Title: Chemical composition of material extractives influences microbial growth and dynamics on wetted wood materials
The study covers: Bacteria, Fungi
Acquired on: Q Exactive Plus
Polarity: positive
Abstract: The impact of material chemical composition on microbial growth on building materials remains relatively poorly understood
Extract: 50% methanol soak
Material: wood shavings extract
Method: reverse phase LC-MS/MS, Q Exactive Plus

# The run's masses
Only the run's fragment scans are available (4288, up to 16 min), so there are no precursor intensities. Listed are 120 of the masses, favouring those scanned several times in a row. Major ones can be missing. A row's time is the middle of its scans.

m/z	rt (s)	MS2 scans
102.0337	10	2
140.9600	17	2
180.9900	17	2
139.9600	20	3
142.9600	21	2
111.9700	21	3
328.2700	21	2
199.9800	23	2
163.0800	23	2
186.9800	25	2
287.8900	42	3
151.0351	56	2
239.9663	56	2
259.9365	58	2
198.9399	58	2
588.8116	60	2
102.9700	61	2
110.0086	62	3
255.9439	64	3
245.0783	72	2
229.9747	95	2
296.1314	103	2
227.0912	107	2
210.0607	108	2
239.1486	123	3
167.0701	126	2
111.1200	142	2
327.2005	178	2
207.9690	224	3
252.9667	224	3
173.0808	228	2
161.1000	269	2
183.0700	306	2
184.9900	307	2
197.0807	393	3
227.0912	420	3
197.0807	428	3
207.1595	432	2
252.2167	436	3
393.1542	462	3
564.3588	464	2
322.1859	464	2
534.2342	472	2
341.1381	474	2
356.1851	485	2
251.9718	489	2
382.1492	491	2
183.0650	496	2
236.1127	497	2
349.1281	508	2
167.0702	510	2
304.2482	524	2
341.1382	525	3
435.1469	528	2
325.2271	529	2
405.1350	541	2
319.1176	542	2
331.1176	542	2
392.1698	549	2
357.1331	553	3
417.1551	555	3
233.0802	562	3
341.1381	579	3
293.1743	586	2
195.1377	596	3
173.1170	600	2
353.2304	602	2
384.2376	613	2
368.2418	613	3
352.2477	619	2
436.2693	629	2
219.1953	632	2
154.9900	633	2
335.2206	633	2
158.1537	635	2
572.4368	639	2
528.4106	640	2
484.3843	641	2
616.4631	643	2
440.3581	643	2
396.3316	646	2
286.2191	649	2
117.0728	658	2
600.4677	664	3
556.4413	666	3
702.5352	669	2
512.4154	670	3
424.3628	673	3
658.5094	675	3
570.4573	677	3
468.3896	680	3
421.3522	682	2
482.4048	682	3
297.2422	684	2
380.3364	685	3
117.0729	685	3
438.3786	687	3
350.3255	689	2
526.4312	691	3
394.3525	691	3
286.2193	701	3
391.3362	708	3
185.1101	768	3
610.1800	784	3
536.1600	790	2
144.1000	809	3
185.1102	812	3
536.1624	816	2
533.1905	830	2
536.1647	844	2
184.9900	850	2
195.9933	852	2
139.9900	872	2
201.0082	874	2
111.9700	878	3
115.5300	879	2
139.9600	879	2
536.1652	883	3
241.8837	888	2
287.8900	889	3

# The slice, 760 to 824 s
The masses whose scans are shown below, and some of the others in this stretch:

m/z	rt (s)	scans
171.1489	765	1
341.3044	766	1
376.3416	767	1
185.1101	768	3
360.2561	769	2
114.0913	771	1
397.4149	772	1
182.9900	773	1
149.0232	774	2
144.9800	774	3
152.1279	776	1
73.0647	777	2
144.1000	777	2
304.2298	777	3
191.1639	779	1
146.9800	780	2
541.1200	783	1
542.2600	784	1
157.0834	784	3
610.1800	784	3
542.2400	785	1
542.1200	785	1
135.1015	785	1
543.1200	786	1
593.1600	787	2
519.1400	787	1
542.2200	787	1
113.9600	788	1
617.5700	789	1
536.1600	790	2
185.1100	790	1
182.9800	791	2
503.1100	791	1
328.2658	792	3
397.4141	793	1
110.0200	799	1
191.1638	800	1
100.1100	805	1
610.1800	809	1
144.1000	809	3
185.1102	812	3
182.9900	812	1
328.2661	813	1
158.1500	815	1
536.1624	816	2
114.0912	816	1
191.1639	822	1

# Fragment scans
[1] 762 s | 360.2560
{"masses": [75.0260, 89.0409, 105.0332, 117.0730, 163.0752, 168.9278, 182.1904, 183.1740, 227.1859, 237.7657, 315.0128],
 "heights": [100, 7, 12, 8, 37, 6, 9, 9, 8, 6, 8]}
Candidate ion formulas, none certain: C19H38NO3S+ 0.65. The first would be C19H37NO3S as [M+H]+. Assuming C19H38NO3S+: peaks explained: 183.1740 C12H23O+, 182.1904 C12H24N+, 163.0752 C10H11O2+, 117.0730 C6H13S+, 105.0332 C7H5O+, 89.0409 C4H9S+, 75.0260 C3H7S+.

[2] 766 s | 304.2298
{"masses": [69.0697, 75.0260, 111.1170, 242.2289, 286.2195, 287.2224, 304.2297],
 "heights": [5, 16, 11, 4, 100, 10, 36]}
Candidate ion formulas, none certain: C16H34NO2S+ 0.43. Mass differences fit H2O to 286.2195. Low-mass fragments fit 111.1170 C8H15+, 69.0697 C5H9+.

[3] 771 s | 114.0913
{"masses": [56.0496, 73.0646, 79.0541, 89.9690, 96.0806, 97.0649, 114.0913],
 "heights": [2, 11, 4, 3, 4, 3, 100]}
Composition C6H12NO+; not identified further.
Fragment ions:
  114.0913 precursor
  97.0649 C6H9O+
  96.0806 C6H10N+
  79.0541 C6H7+
  73.0646 C4H9O+
  56.0496 C3H6N+

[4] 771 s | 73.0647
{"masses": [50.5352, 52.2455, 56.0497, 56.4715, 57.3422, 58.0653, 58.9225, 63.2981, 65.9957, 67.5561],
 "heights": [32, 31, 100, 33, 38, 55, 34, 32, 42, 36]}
Ion C4H9O+, likely [M+H]+ of C4H8O; structure open. Some main peaks are unassigned, so the spectrum may be mixed.

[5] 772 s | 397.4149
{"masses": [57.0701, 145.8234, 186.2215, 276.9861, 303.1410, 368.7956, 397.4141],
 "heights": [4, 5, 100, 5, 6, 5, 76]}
Composition C25H53N2O+; not identified further. Class: Organic carbonic acids and derivatives.
Fragment ions:
  397.4141 precursor
  186.2215 C12H28N+
  57.0701 C4H9+
Possible structures for C25H52N2O [M+H]+ (probability):
  1,3-didodecylurea, CCCCCCCCCCCCNC(=O)NCCCCCCCCCCCC 0.42
  other 0.58

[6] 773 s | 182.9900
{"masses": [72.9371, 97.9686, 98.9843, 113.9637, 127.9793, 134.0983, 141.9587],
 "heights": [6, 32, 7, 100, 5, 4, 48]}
Reads as inorganic or metal-containing ion.

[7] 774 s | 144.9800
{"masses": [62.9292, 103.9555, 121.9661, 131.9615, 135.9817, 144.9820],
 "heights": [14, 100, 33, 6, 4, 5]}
Reads as inorganic or metal-containing ion.

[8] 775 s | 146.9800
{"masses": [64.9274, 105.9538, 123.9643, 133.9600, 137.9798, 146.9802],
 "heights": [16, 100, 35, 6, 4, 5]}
Reads as inorganic or metal-containing ion.

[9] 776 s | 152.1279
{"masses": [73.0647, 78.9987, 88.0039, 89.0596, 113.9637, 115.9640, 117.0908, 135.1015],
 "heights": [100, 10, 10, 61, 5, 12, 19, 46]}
[M+NH4]+ of C6H14O3; best candidate, uncertain: 2-(2-Ethoxyethoxy)ethanol, CCOCCOCCO.
Fragment ions:
  135.1015 C6H15O3+
  117.0908 C6H13O2+
  89.0596 C4H9O2+
  73.0647 C4H9O+
Possible structures for C6H14O3 [M+NH4]+ (probability):
  2-(2-Ethoxyethoxy)ethanol, CCOCCOCCO 0.58
  other 0.42

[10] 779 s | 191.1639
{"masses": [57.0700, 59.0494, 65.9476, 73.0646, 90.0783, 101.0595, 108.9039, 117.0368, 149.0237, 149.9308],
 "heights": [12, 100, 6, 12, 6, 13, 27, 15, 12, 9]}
Ion C10H23O3+, likely [M+H]+ of C10H22O3; structure open. Class: Organooxygen compounds.
Fragment ions:
  101.0595 C5H9O2+
  73.0646 C4H9O+
  59.0494 C3H7O+
  57.0700 C4H9+
Possible structures for C10H22O3 [M+H]+ (probability):
  1-(1-butoxypropan-2-yloxy)propan-2-ol, CCCCOCC(C)OCC(C)O 0.17
  3-(3-butoxypropoxy)propan-1-ol, CCCCOCCCOCCCO (in silico) 0.03
  other 0.80

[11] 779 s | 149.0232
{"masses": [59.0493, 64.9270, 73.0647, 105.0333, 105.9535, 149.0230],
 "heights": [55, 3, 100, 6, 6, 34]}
Composition C8H5O3+; not identified further. This scan alone may not settle the call. Some main peaks are unassigned, so the spectrum may be mixed.

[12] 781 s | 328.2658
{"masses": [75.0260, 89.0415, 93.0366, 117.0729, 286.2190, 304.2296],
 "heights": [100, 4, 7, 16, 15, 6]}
Best formula C19H37NOS as [M+H]+; not identified further.
Fragment ions:
  286.2190 C16H32NOS+
  117.0729 C6H13S+
  93.0366 C3H9OS+
  89.0415 C4H9S+
  75.0260 C3H7S+

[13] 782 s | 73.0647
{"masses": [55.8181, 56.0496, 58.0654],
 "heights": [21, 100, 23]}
Tentative composition C4H9O+. May be an in-source fragment. Some main peaks are unassigned, so the spectrum may be mixed.

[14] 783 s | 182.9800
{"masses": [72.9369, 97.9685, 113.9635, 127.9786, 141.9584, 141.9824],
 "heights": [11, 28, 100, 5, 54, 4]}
Reads as inorganic or metal-containing ion.

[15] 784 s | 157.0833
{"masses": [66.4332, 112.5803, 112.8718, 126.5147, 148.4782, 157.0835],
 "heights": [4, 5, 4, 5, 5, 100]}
Composition C6H14NaO3+; not identified further. Another ion of the same compound would help confirm this.

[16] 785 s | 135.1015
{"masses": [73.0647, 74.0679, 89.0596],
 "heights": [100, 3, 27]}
[M+H]+ of C6H14O3, probably 2-(2-Ethoxyethoxy)ethanol, CCOCCOCCO. Class: Organooxygen compounds.
Fragment ions:
  89.0596 C4H9O2+
  73.0647 C4H9O+ (piece *CCOCC)
Possible structures for C6H14O3 [M+H]+ (probability):
  2-(2-Ethoxyethoxy)ethanol, CCOCCOCCO 0.80
  other 0.20

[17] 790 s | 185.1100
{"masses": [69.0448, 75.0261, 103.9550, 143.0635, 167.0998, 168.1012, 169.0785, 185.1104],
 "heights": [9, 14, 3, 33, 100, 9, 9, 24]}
Mass differences fit H2O to 167.0998, C3H6 to 143.0635. Low-mass fragments fit 69.0448 C3H5N2+.

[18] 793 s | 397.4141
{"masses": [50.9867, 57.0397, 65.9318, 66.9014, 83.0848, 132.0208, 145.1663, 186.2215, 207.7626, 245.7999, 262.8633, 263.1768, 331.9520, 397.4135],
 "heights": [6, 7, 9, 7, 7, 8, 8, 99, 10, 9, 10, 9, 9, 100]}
Candidate ion formulas, none certain: C25H53N2O+ 0.13. Low-mass fragments fit 83.0848 C6H11+.

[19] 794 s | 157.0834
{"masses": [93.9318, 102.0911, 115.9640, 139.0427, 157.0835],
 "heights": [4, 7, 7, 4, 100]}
Tentative composition C6H14NaO3+. Another ion of the same compound would help confirm this.

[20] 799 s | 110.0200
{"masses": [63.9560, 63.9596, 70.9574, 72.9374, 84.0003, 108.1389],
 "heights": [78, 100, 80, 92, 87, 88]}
Reads as inorganic or metal-containing ion.

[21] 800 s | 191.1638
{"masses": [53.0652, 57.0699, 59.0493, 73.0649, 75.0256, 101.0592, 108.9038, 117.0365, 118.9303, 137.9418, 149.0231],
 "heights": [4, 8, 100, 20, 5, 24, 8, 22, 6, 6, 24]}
Ion C10H23O3+, likely [M+H]+ of C10H22O3; structure open. Class: Organooxygen compounds.
Fragment ions:
  101.0592 C5H9O2+
  73.0649 C4H9O+
  59.0493 C3H7O+
  57.0699 C4H9+
Possible structures for C10H22O3 [M+H]+ (probability):
  1-(1-butoxypropan-2-yloxy)propan-2-ol, CCCCOCC(C)OCC(C)O 0.17
  3-(3-butoxypropoxy)propan-1-ol, CCCCOCCCOCCCO (in silico) 0.03
  other 0.80

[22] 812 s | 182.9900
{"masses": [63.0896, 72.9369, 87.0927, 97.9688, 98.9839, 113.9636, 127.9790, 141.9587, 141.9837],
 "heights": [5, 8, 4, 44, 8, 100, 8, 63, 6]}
Reads as inorganic or metal-containing ion.

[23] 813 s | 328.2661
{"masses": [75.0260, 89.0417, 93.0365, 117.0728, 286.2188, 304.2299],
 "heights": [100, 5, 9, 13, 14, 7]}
Ion C19H38NOS+; neutral C19H37NOS, RDBE 2; structure open.
Fragment ions:
  286.2188 C16H32NOS+
  117.0728 C6H13S+
  93.0365 C3H9OS+
  89.0417 C4H9S+
  75.0260 C3H7S+

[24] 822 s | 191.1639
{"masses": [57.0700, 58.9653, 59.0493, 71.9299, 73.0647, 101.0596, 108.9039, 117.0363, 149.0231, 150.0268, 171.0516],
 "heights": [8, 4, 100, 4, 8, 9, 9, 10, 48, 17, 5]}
Ion C10H23O3+, likely [M+H]+ of C10H22O3; structure open. Class: Organooxygen compounds.
Fragment ions:
  101.0596 C5H9O2+
  73.0647 C4H9O+
  59.0493 C3H7O+
  57.0700 C4H9+
Possible structures for C10H22O3 [M+H]+ (probability):
  1-(1-butoxypropan-2-yloxy)propan-2-ol, CCCCOCC(C)OCC(C)O 0.17
  3-(3-butoxypropoxy)propan-1-ol, CCCCOCCCOCCCO (in silico) 0.03
  other 0.80

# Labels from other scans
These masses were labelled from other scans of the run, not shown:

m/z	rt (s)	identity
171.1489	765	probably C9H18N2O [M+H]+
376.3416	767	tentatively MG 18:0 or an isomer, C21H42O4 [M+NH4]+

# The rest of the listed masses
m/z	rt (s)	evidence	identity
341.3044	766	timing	probably [M+H-H2O]+ of the molecule that gives 376.3416 (tentatively MG 18:0 or an isomer)
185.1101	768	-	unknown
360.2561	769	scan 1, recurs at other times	unknown (perhaps background, or a peak's tail)
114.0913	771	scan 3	C6H12NO+
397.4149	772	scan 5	C25H53N2O+
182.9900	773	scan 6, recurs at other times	probably an inorganic or metal-containing ion (perhaps background, or a peak's tail)
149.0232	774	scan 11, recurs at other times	probably C8H5O3+ (the spectrum may be mixed) (perhaps background, or a peak's tail)
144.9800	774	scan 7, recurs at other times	probably an inorganic or metal-containing ion (perhaps background, or a peak's tail)
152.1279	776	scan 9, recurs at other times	tentatively 2-(2-Ethoxyethoxy)ethanol, C6H14O3 [M+NH4]+, usually a lab contaminant (perhaps background, or a peak's tail)
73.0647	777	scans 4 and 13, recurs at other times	probably C4H8O [M+H]+ (the spectrum may be mixed) (perhaps background, or a peak's tail)
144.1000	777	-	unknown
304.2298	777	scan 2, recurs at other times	unknown (perhaps background, or a peak's tail)
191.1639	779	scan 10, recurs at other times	probably C10H22O3 [M+H]+ (perhaps background, or a peak's tail)
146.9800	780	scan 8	probably an inorganic or metal-containing ion
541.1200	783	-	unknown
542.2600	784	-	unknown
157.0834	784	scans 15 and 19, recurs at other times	probably C6H14NaO3+ (perhaps background, or a peak's tail)
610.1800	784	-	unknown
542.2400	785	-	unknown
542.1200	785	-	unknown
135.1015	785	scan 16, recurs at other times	likely 2-(2-Ethoxyethoxy)ethanol, C6H14O3 [M+H]+, usually a lab contaminant (perhaps background, or a peak's tail)
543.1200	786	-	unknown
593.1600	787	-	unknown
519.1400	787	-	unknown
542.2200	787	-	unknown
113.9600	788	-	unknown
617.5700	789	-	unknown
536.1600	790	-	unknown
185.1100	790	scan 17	unknown
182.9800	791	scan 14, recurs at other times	probably an inorganic or metal-containing ion (perhaps background, or a peak's tail)
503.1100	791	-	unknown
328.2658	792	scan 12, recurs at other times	probably C19H37NOS [M+H]+ (perhaps background, or a peak's tail)
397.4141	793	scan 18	unknown
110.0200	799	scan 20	probably an inorganic or metal-containing ion
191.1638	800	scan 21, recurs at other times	probably C10H22O3 [M+H]+ (perhaps background, or a peak's tail)
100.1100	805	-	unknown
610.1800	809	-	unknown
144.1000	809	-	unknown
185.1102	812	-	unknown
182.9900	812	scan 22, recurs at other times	probably an inorganic or metal-containing ion (perhaps background, or a peak's tail)
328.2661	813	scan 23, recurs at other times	C19H38NOS+ (perhaps background, or a peak's tail)
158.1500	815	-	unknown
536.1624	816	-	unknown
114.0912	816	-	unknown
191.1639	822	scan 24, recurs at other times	probably C10H22O3 [M+H]+ (perhaps background, or a peak's tail)

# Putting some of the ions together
- At 767 s, 2 masses probably come from one molecule, tentatively MG 18:0 or an isomer (C21H42O4): 376.3416 [M+NH4]+ and 341.3044 [M+H-H2O]+.